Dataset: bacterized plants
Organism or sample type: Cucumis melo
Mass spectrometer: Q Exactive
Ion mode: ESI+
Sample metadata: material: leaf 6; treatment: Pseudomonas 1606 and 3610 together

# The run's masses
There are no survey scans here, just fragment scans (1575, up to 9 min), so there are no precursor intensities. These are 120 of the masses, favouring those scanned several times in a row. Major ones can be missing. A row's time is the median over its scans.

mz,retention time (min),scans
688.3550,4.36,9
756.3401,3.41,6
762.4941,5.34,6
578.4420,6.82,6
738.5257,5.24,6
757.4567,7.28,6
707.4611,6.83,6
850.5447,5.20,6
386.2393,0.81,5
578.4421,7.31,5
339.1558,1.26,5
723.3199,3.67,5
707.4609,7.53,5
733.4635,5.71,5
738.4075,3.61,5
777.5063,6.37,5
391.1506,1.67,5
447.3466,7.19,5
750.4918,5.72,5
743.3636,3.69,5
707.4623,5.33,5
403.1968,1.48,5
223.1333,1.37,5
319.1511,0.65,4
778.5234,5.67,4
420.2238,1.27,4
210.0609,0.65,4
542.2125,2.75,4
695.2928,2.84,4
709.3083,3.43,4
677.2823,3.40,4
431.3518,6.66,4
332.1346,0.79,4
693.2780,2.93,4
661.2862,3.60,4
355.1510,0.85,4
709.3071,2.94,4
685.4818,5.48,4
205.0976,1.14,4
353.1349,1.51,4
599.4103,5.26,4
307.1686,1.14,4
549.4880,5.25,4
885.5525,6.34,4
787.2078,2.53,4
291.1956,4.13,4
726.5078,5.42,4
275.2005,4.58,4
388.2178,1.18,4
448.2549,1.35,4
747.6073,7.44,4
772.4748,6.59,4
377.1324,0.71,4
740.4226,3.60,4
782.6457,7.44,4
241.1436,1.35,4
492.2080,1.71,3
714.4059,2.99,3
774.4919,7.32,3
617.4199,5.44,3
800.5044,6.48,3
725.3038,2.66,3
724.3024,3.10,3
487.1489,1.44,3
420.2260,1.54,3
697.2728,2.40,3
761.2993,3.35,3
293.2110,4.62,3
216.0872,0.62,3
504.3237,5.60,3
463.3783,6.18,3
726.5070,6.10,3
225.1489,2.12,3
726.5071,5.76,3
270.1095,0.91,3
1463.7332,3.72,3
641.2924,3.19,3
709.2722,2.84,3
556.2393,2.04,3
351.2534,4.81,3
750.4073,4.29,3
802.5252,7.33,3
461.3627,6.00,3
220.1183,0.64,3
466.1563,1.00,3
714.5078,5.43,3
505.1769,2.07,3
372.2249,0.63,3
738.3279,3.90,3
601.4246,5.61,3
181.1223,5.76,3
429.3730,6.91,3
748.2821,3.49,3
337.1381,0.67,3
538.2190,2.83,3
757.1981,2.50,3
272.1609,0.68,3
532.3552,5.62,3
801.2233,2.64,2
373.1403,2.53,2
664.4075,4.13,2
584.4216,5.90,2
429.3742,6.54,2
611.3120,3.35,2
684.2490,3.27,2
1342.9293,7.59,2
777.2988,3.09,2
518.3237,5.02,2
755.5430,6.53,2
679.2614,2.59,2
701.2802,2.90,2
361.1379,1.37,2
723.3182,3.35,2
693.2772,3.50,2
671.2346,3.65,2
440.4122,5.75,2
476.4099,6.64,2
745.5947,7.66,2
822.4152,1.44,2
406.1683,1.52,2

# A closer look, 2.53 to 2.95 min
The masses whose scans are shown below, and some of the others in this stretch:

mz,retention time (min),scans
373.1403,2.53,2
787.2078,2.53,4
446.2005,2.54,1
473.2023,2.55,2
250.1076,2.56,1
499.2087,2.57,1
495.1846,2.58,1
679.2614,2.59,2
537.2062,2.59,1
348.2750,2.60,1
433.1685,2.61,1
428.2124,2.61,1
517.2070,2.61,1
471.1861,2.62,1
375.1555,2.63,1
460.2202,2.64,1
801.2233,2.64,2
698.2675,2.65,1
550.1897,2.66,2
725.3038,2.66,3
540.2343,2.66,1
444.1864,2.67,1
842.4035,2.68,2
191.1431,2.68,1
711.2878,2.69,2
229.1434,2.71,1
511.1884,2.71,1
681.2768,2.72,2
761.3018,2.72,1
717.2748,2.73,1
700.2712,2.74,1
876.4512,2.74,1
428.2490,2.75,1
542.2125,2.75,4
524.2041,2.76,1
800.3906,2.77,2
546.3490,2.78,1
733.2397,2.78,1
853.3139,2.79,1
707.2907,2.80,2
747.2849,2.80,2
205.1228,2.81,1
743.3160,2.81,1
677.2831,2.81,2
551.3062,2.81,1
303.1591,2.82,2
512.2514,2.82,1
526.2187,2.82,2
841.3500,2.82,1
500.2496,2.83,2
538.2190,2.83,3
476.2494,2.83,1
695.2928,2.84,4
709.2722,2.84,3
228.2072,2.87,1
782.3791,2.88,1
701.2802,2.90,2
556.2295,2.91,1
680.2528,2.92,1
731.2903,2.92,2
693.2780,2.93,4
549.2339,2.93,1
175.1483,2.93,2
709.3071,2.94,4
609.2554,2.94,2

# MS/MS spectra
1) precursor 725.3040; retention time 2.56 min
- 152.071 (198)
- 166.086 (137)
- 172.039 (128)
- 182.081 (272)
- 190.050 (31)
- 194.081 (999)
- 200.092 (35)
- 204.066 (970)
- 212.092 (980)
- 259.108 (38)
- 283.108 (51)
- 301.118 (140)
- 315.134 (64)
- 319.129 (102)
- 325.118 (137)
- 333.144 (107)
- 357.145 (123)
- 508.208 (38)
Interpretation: By mass alone: 152.071 C8H10NO2+. Tentative formulas, best first: C36H45N4O12+, score 0.10.

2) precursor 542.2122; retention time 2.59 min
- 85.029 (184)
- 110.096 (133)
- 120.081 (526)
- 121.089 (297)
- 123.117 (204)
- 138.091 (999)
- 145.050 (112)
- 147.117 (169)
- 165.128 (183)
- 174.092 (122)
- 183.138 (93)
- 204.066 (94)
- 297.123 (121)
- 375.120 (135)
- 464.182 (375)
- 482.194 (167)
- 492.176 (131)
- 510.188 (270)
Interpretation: C27H32N3O9+; most likely C27H31N3O9 as [M+H]+. No structure assigned. This scan alone may not settle the call. Confidence 0.78.
Assigned peaks: 510.188 C26H28N3O8+ (loss of CH4O) | 492.176 C26H26N3O7+ | 464.182 C25H26N3O6+ (loss of C2H6O3) | 375.120 C18H19N2O7+ | 297.123 C17H17N2O3+ | 204.066 C11H10NO3+ | 183.138 C11H19O2+ | 174.092 C11H12NO+ | 165.128 C11H17O+ | 147.117 C11H15+ | 145.050 C6H9O4+ | 138.091 C8H12NO+ | 123.117 C9H15+ | 121.089 C8H11N+• | 120.081 C8H10N+ | 110.096 C7H12N+ | 85.029 C4H5O2+

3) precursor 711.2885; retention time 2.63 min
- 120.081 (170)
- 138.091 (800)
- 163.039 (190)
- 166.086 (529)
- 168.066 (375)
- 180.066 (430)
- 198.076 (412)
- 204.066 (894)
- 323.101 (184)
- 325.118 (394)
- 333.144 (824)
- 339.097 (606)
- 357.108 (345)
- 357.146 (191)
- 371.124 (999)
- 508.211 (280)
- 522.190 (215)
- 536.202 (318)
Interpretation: Ion formula probably C35H43N4O12+. Another ion of the same compound would help confirm this. Confidence 0.57.
Assigned peaks: 536.202 C28H30N3O8+ | 522.190 C32H28NO6+ | 508.211 C32H30NO5+ | 371.124 C19H19N2O6+ | 357.146 C19H21N2O5+ | 357.108 C18H17N2O6+ | 339.097 C18H15N2O5+ | 333.144 C17H21N2O5+ | 325.118 C18H17N2O4+ | 323.101 C15H17NO7+• | 204.066 C11H10NO3+ | 198.076 C9H12NO4+ | 180.066 C9H10NO3+ | 168.066 C8H10NO3+ | 166.086 C9H12NO2+ | 163.039 C9H7O3+ | 138.091 C8H12NO+ | 120.081 C8H10N+

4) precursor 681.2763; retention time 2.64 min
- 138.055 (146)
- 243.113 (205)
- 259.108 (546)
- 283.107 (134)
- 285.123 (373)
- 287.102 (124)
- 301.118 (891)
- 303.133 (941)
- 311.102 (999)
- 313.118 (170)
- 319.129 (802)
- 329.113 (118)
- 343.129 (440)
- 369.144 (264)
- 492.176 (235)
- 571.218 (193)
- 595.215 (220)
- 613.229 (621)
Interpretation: By mass alone: 138.055 C7H8NO2+.

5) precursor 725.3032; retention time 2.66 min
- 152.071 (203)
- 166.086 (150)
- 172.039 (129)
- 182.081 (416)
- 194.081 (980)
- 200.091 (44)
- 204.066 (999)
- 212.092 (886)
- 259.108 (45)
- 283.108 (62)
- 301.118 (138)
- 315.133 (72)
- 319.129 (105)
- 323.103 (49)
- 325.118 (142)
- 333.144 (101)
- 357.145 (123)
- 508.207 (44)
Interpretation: By mass alone: 152.071 C8H10NO2+. Tentative formulas, best first: C36H45N4O12+, score 0.10.

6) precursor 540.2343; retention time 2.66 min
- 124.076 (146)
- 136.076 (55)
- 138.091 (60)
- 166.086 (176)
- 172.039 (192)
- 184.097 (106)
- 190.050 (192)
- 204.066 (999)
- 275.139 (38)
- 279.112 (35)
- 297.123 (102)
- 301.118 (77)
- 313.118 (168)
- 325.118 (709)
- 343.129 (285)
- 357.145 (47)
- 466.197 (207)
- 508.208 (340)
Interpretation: Ion formula probably C28H34N3O8+. Confidence 0.66.
Assigned peaks: 508.208 C27H30N3O7+ (loss of CH4O) | 466.197 C25H28N3O6+ (loss of C3H6O2) | 357.145 C19H21N2O5+ | 343.129 C18H19N2O5+ | 325.118 C18H17N2O4+ | 313.118 C17H17N2O4+ | 301.118 C16H17N2O4+ | 297.123 C17H17N2O3+ | 204.066 C11H10NO3+ | 190.050 C10H8NO3+ | 184.097 C9H14NO3+ | 172.039 C10H6NO2+ | 166.086 C9H12NO2+ | 138.091 C8H12NO+ | 136.076 C8H10NO+ | 124.076 C7H10NO+

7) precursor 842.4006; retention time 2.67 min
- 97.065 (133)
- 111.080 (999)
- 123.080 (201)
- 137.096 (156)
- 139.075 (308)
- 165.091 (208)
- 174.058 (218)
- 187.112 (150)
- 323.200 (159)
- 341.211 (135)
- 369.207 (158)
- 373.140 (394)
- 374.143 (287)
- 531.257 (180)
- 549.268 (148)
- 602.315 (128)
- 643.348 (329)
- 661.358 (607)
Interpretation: By mass alone: 137.096 C9H13O+, 123.080 C8H11O+, 111.080 C7H11O+, 97.065 C6H9O+.

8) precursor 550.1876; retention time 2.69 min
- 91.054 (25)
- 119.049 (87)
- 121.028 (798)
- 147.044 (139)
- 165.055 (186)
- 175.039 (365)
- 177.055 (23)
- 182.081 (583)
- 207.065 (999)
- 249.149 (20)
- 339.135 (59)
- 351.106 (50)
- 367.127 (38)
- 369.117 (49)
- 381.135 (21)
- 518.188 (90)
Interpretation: Tentative formulas, best first: C21H32N3O14+, score 0.17.

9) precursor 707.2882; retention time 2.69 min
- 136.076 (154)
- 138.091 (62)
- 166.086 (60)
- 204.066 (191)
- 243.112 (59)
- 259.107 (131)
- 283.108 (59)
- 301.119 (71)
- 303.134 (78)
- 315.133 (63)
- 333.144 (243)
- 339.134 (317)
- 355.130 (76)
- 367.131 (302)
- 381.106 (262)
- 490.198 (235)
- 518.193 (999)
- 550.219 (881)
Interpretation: By mass alone: 138.091 C8H12NO+, 136.076 C8H10NO+.

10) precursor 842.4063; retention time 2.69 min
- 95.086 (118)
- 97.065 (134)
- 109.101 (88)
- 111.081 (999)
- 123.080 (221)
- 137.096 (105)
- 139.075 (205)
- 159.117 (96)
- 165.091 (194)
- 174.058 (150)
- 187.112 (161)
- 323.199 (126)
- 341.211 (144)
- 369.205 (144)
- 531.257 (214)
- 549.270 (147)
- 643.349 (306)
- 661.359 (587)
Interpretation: By mass alone: 159.117 C12H15+, 137.096 C9H13O+, 123.080 C8H11O+, 111.081 C7H11O+, 109.101 C8H13+, 97.065 C6H9O+, 95.086 C7H11+.

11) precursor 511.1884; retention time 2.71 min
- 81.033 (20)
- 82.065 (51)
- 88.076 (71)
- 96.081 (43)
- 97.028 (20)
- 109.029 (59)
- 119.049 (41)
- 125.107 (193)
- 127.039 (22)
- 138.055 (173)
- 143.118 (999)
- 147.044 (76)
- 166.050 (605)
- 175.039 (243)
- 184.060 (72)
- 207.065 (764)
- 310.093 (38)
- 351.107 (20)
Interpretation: By mass alone: 143.118 C7H15N2O+, 138.055 C7H8NO2+, 125.107 C7H13N2+, 109.029 C6H5O2+, 88.076 C4H10NO+, 82.065 C5H8N+.

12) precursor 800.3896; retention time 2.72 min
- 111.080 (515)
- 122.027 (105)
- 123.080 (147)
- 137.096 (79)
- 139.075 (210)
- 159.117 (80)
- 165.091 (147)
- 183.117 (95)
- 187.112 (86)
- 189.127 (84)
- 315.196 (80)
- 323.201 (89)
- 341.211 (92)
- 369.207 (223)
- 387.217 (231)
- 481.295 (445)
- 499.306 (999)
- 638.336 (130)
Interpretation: C39H62NO14S+; most likely C39H61NO14S as [M+H]+. No structure assigned. Confidence 0.76. Class: Steroids and steroid derivatives.
Candidates for C39H61NO14S [M+H]+, with the chance of each: CC1(C)C(=O)C(OC2OC(CO)C(O)C(O)C2O)CC2C1=CCC1C2(C)C(=O)CC2(C)C(C(C)(O)C(=O)CC(SCC(N)C(=O)O)C(C)(C)O)C(O)CC12C (in silico) 14% | something else 86%
Assigned peaks: 638.336 C33H52NO9S+ | 499.306 C30H43O6+ | 481.295 C30H41O5+ | 387.217 C23H31O5+ | 369.207 C23H29O4+ | 341.211 C22H29O3+ | 323.201 C22H27O2+ | 315.196 C20H27O3+ | 189.127 C13H17O+ | 187.112 C13H15O+ | 183.117 C14H15+ | 165.091 C10H13O2+ | 159.117 C12H15+ | 139.075 C8H11O2+ | 137.096 C9H13O+ | 123.080 C8H11O+ | 122.027 C3H8NO2S+ | 111.080 C7H11O+

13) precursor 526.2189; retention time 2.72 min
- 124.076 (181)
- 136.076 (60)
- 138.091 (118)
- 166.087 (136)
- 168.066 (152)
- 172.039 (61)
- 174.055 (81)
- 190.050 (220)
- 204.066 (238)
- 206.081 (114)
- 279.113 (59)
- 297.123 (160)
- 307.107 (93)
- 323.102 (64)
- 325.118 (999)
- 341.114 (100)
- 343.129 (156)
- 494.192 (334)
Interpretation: C27H32N3O8+; most likely C27H31N3O8 as [M+H]+. No structure assigned. Confidence 0.80.
Assigned peaks: 494.192 C26H28N3O7+ (loss of CH4O) | 343.129 C18H19N2O5+ | 341.114 C18H17N2O5+ | 325.118 C18H17N2O4+ | 323.102 C18H15N2O4+ | 307.107 C18H15N2O3+ | 297.123 C17H17N2O3+ | 279.113 C17H15N2O2+ | 206.081 C11H12NO3+ | 204.066 C11H10NO3+ | 190.050 C10H8NO3+ | 174.055 C10H8NO2+ | 172.039 C10H6NO2+ | 168.066 C8H10NO3+ | 166.087 C9H12NO2+ | 138.091 C8H12NO+ | 136.076 C8H10NO+ | 124.076 C7H10NO+

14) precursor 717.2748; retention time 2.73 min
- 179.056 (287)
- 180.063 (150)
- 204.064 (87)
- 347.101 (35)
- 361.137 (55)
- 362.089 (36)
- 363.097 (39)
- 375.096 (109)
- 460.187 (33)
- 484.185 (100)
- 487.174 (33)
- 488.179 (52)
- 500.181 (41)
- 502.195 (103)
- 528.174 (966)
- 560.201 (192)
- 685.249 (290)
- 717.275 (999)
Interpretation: Ion formula probably C35H42N4NaO11+. Another ion of the same compound would help confirm this. Confidence 0.60.
Assigned peaks: 717.275 precursor | 685.249 C34H38N4NaO10+ (loss of CH4O) | 560.201 C28H31N3NaO8+ | 528.174 C27H27N3NaO7+ | 502.195 C26H29N3NaO6+ | 488.179 C25H27N3NaO6+ | 484.185 C26H27N3NaO5+ | 375.096 C19H16N2NaO5+ | 204.064 C9H11NNaO3+ | 180.063 C7H11NNaO3+

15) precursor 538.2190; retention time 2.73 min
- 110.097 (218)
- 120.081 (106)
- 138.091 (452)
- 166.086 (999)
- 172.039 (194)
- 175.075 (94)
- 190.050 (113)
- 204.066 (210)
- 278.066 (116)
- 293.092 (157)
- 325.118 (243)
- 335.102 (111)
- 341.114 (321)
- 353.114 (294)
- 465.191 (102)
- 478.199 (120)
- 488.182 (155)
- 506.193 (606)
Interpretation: C28H32N3O8+; most likely C28H31N3O8 as [M+H]+. No structure assigned. Confidence 0.82.
Assigned peaks: 506.193 C27H28N3O7+ (loss of CH4O) | 488.182 C27H26N3O6+ | 478.199 C26H28N3O6+ (loss of C2H4O2) | 465.191 C27H29O7+ (loss of CH3N3O) | 353.114 C19H17N2O5+ | 341.114 C18H17N2O5+ | 335.102 C19H15N2O4+ | 325.118 C18H17N2O4+ | 293.092 C17H13N2O3+ | 278.066 C13H12NO6+ | 204.066 C11H10NO3+ | 190.050 C10H8NO3+ | 175.075 C11H11O2+ | 172.039 C10H6NO2+ | 166.086 C9H12NO2+ | 138.091 C8H12NO+ | 120.081 C8H10N+ | 110.097 C7H12N+

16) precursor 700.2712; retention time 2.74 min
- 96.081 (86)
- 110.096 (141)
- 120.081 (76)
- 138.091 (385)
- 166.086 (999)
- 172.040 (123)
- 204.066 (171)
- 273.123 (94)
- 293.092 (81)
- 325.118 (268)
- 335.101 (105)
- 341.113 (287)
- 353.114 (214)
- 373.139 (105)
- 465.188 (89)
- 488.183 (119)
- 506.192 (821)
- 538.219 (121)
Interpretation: Ion formula probably C34H42N3O13+. Confidence 0.67.
Assigned peaks: 538.219 C28H32N3O8+ | 506.192 C27H28N3O7+ | 488.183 C27H26N3O6+ | 465.188 C22H29N2O9+ | 373.139 C19H21N2O6+ | 353.114 C19H17N2O5+ | 341.113 C18H17N2O5+ | 335.101 C16H17NO7+• | 325.118 C18H17N2O4+ | 293.092 C17H13N2O3+ | 273.123 C15H17N2O3+ | 204.066 C11H10NO3+ | 172.040 C10H6NO2+ | 166.086 C9H12NO2+ | 138.091 C8H12NO+ | 120.081 C8H10N+ | 110.096 C7H12N+ | 96.081 C6H10N+

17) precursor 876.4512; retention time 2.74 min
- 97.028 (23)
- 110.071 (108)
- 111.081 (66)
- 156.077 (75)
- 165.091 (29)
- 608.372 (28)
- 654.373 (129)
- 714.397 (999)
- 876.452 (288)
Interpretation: Precursor loses C6H10O5 to 714.397. By mass alone: 156.077 C6H10N3O2+, 111.081 C7H11O+, 110.071 C5H8N3+.

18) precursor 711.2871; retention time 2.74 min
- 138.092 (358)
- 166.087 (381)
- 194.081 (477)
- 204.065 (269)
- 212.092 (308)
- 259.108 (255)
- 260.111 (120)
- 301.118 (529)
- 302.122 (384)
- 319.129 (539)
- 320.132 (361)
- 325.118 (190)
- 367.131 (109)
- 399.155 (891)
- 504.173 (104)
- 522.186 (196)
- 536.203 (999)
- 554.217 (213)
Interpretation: By mass alone: 138.092 C8H12NO+.

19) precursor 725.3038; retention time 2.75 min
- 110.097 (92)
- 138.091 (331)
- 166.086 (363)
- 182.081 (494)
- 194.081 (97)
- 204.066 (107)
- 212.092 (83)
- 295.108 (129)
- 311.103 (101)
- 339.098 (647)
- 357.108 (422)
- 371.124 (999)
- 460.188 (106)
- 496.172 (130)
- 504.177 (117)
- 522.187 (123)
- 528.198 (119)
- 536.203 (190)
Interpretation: By mass alone: 138.091 C8H12NO+, 110.097 C7H12N+. Tentative formulas, best first: C36H45N4O12+, score 0.10.

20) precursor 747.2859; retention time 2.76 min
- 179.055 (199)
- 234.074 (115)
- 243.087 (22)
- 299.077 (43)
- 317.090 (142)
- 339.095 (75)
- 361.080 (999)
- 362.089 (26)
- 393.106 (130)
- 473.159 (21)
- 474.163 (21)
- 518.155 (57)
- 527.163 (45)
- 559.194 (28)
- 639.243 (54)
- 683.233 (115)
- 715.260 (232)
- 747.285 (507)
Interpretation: Ion formula probably C36H44N4NaO12+. Another ion of the same compound would help confirm this. Confidence 0.63.
Assigned peaks: 747.285 precursor | 715.260 C35H40N4NaO11+ (loss of CH4O) | 361.080 C18H14N2NaO5+ | 317.090 C17H14N2NaO3+ | 234.074 C10H13NNaO4+ | 179.055 C6H11O6+

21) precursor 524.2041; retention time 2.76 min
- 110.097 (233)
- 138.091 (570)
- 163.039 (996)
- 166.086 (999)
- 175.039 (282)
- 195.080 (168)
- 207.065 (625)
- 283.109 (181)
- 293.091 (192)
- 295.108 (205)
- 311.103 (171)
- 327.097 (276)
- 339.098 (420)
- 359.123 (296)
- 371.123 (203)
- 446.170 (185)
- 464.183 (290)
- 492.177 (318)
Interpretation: C27H30N3O8+; most likely C27H29N3O8 as [M+H]+. No structure assigned. Confidence 0.80.
Assigned peaks: 492.177 C26H26N3O7+ (loss of CH4O) | 446.170 C25H24N3O5+ (loss of C2H6O3) | 371.123 C19H19N2O6+ | 359.123 C18H19N2O6+ | 339.098 C18H15N2O5+ | 327.097 C17H15N2O5+ | 311.103 C17H15N2O4+ | 295.108 C17H15N2O3+ | 293.091 C17H13N2O3+ | 283.109 C16H15N2O3+ | 207.065 C11H11O4+ | 195.080 C14H11O+ | 175.039 C10H7O3+ | 166.086 C9H12NO2+ | 163.039 C9H7O3+ | 138.091 C8H12NO+ | 110.097 C7H12N+

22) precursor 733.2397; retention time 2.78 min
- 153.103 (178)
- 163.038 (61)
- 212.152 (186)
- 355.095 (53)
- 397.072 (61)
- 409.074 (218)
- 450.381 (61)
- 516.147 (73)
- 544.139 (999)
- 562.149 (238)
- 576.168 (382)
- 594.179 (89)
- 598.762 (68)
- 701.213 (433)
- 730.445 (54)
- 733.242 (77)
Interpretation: Precursor loses CH4O to 701.213. By mass alone: 153.103 C8H13N2O+.

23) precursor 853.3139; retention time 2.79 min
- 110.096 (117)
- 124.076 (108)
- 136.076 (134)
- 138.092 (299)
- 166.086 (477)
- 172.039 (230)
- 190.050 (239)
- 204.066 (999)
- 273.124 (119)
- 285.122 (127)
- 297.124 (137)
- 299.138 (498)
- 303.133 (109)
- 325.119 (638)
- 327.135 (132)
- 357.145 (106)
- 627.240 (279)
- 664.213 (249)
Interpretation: By mass alone: 138.092 C8H12NO+, 136.076 C8H10NO+, 124.076 C7H10NO+, 110.096 C7H12N+.

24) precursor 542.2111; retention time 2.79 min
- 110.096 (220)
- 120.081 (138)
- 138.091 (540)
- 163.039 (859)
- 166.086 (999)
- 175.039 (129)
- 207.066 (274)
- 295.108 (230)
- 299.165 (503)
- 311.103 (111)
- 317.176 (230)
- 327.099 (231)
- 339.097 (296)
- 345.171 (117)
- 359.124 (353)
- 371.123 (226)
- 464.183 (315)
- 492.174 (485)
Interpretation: Ion formula probably C27H32N3O9+. This scan alone may not settle the call. Confidence 0.70.
Assigned peaks: 464.183 C25H26N3O6+ (loss of C2H6O3) | 371.123 C19H19N2O6+ | 359.124 C18H19N2O6+ | 345.171 C20H25O5+ | 339.097 C18H15N2O5+ | 327.099 C17H15N2O5+ | 317.176 C19H25O4+ | 311.103 C17H15N2O4+ | 299.165 C19H23O3+ | 295.108 C17H15N2O3+ | 207.066 C11H11O4+ | 175.039 C10H7O3+ | 166.086 C9H12NO2+ | 163.039 C9H7O3+ | 138.091 C8H12NO+ | 120.081 C8H10N+ | 110.096 C7H12N+

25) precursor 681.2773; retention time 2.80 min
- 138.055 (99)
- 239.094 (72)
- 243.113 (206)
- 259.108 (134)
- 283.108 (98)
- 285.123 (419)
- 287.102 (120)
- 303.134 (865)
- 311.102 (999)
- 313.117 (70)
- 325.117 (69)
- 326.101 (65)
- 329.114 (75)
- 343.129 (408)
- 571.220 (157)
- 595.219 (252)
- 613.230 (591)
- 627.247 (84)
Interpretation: Ion formula probably C34H41N4O11+. Confidence 0.59.
Assigned peaks: 627.247 C34H35N4O8+ (loss of 3 H2O) | 613.230 C33H33N4O8+ | 343.129 C18H19N2O5+ | 329.114 C17H17N2O5+ | 325.117 C18H17N2O4+ | 311.102 C17H15N2O4+ | 303.134 C16H19N2O4+ | 287.102 C15H15N2O4+ | 285.123 C16H17N2O3+ | 283.108 C16H15N2O3+ | 259.108 C14H15N2O3+ | 243.113 C14H15N2O2+ | 138.055 C7H8NO2+

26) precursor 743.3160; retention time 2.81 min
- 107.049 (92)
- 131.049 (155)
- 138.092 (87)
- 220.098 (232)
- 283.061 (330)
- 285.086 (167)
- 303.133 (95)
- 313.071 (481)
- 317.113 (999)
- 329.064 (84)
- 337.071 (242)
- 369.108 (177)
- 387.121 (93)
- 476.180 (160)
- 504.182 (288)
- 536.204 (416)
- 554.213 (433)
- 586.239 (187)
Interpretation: By mass alone: 138.092 C8H12NO+, 107.049 C7H7O+.

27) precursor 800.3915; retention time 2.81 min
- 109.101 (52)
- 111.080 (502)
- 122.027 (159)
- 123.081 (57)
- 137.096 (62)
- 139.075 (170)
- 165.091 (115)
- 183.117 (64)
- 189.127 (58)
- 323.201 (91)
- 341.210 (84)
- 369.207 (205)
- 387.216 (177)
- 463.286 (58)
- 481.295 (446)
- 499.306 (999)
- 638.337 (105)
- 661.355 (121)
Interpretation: C39H62NO14S+; most likely C39H61NO14S as [M+H]+. No structure assigned. Confidence 0.75. Class: Steroids and steroid derivatives.
Candidates for C39H61NO14S [M+H]+, with the chance of each: CC1(C)C(=O)C(OC2OC(CO)C(O)C(O)C2O)CC2C1=CCC1C2(C)C(=O)CC2(C)C(C(C)(O)C(=O)CC(SCC(N)C(=O)O)C(C)(C)O)C(O)CC12C (in silico) 14% | something else 86%
Assigned peaks: 638.337 C33H52NO9S+ | 499.306 C30H43O6+ | 481.295 C30H41O5+ | 463.286 C30H39O4+ | 369.207 C23H29O4+ | 341.210 C22H29O3+ | 323.201 C22H27O2+ | 189.127 C13H17O+ | 183.117 C14H15+ | 165.091 C10H13O2+ | 139.075 C8H11O2+ | 137.096 C9H13O+ | 123.081 C8H11O+ | 122.027 C3H8NO2S+ | 111.080 C7H11O+ | 109.101 C8H13+

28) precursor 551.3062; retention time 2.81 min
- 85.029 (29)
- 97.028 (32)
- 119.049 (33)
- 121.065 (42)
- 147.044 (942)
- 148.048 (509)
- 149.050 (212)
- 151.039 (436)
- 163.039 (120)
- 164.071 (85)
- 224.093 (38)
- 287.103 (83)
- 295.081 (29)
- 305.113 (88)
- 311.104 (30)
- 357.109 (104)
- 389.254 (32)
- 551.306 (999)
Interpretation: Ion formula probably C26H47O12+. Another ion of the same compound would help confirm this. Confidence 0.84.
Assigned peaks: 551.306 precursor | 163.039 C9H7O3+ | 151.039 C8H7O3+ | 147.044 C9H7O2+ | 121.065 C8H9O+

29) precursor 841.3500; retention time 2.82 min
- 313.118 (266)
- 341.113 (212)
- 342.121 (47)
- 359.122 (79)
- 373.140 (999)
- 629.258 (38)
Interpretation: Ion formula probably C41H53N4O15+. This scan alone may not settle the call. Confidence 0.72.
Candidates for C41H52N4O15 [M+H]+, with the chance of each: COC(=O)C1C(=O)c2c([nH]c(Cc3[nH]c(C=O)c(C)c3CCOC3OC(CO)C(O)C(O)C3O)c2C)C1c1[nH]c(CC2NC(=O)C(C(O)CO)=C2C)c(C)c1CCC(=O)O 34% | something else 66%
Assigned peaks: 373.140 C19H21N2O6+ | 341.113 C18H17N2O5+ | 313.118 C17H17N2O4+

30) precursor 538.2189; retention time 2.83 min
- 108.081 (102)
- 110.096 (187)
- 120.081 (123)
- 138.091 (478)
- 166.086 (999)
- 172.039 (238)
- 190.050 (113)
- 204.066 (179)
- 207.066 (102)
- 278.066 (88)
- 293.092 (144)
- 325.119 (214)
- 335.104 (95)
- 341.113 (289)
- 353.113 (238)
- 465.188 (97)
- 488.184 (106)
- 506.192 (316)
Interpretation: C28H32N3O8+; most likely C28H31N3O8 as [M+H]+. No structure assigned. Confidence 0.82.
Assigned peaks: 506.192 C27H28N3O7+ (loss of CH4O) | 488.184 C27H26N3O6+ | 353.113 C19H17N2O5+ | 341.113 C18H17N2O5+ | 335.104 C19H15N2O4+ | 325.119 C18H17N2O4+ | 293.092 C17H13N2O3+ | 278.066 C13H12NO6+ | 207.066 C11H11O4+ | 204.066 C11H10NO3+ | 190.050 C10H8NO3+ | 172.039 C10H6NO2+ | 166.086 C9H12NO2+ | 138.091 C8H12NO+ | 120.081 C8H10N+ | 110.096 C7H12N+ | 108.081 C7H10N+

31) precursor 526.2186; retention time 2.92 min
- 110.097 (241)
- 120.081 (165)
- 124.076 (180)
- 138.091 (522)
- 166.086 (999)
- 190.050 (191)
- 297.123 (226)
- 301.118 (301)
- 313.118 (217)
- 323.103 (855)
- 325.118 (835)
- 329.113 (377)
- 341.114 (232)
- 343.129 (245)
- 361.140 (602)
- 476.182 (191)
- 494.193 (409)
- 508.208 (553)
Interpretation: C27H32N3O8+; most likely C27H31N3O8 as [M+H]+. No structure assigned. Confidence 0.86. Class: Tetrapyrroles and derivatives.
Assigned peaks: 508.208 C27H30N3O7+ (loss of H2O) | 494.193 C26H28N3O7+ (loss of CH4O) | 476.182 C26H26N3O6+ | 361.140 C18H21N2O6+ | 343.129 C18H19N2O5+ | 341.114 C18H17N2O5+ | 329.113 C17H17N2O5+ | 325.118 C18H17N2O4+ | 323.103 C18H15N2O4+ | 313.118 C17H17N2O4+ | 301.118 C16H17N2O4+ | 297.123 C17H17N2O3+ | 190.050 C10H8NO3+ | 166.086 C9H12NO2+ | 138.091 C8H12NO+ | 124.076 C7H10NO+ | 120.081 C8H10N+ | 110.097 C7H12N+

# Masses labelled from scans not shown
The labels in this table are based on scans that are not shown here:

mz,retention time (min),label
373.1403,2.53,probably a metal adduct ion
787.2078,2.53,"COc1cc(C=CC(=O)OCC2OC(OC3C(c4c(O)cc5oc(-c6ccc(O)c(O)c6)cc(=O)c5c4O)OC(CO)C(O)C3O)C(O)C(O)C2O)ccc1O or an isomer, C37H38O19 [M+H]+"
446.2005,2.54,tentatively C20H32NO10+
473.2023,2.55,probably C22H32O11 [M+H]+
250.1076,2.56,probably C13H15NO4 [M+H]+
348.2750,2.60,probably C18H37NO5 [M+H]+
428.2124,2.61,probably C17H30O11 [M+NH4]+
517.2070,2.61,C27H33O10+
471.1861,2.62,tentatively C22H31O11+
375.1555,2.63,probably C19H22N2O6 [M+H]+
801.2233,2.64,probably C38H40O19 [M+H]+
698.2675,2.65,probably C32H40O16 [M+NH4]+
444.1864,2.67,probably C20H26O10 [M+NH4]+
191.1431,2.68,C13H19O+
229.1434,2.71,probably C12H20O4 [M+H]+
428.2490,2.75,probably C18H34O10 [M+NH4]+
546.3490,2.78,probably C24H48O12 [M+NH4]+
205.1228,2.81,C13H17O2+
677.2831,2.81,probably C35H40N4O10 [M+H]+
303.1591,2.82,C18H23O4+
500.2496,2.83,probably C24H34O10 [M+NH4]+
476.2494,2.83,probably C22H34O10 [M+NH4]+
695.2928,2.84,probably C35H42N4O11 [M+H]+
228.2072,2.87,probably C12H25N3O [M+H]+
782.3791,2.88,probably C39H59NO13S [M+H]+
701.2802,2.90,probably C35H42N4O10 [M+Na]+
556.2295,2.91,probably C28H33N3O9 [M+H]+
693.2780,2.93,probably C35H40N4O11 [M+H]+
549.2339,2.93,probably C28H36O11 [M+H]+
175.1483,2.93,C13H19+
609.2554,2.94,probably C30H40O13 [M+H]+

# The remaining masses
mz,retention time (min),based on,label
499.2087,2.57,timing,probably [2M+H]+ of the molecule that gives 250.1076 (C13H15NO4)
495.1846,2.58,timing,probably [M+Na]+ of the molecule that gives 473.2023 (C22H32O11)
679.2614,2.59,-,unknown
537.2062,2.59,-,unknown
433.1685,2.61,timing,probably [M+Na]+ of the molecule that gives 428.2124 (C17H30O11)
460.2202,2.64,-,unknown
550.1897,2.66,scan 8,unknown
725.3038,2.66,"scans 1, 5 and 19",unknown
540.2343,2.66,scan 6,tentatively C28H34N3O8+
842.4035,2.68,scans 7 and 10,unknown
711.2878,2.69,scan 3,tentatively C35H43N4O12+
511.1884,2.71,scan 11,unknown
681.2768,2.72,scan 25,tentatively C34H41N4O11+
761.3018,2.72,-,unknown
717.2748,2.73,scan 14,tentatively C35H42N4NaO11+
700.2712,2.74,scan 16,tentatively C34H42N3O13+
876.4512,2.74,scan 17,unknown
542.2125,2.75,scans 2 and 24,probably C27H31N3O9 [M+H]+
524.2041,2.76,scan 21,probably C27H29N3O8 [M+H]+
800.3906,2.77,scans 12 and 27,probably C39H61NO14S [M+H]+
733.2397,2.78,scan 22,unknown
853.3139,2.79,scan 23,unknown
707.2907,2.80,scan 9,unknown
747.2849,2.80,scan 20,tentatively C36H44N4NaO12+
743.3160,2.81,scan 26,unknown
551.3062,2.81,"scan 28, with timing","tentatively C26H47O12+, though it may just be [M+Na]+ of the molecule that gives 546.3490 (C24H48O12)"
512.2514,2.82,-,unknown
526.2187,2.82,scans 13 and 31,probably C27H31N3O8 [M+H]+
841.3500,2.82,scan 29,tentatively C41H53N4O15+
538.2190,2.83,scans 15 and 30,probably C28H31N3O8 [M+H]+
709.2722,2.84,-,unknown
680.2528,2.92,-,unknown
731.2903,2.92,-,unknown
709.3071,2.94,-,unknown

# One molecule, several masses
- At 2.55 min, 2 masses probably come from one molecule, C22H32O11: 473.2023 [M+H]+ and 495.1846 [M+Na]+.
- At 2.56 min, 2 masses probably come from one molecule, C13H15NO4: 250.1076 [M+H]+ and 499.2087 [2M+H]+.
- At 2.61 min, 2 masses probably come from one molecule, C17H30O11: 428.2124 [M+NH4]+ and 433.1685 [M+Na]+.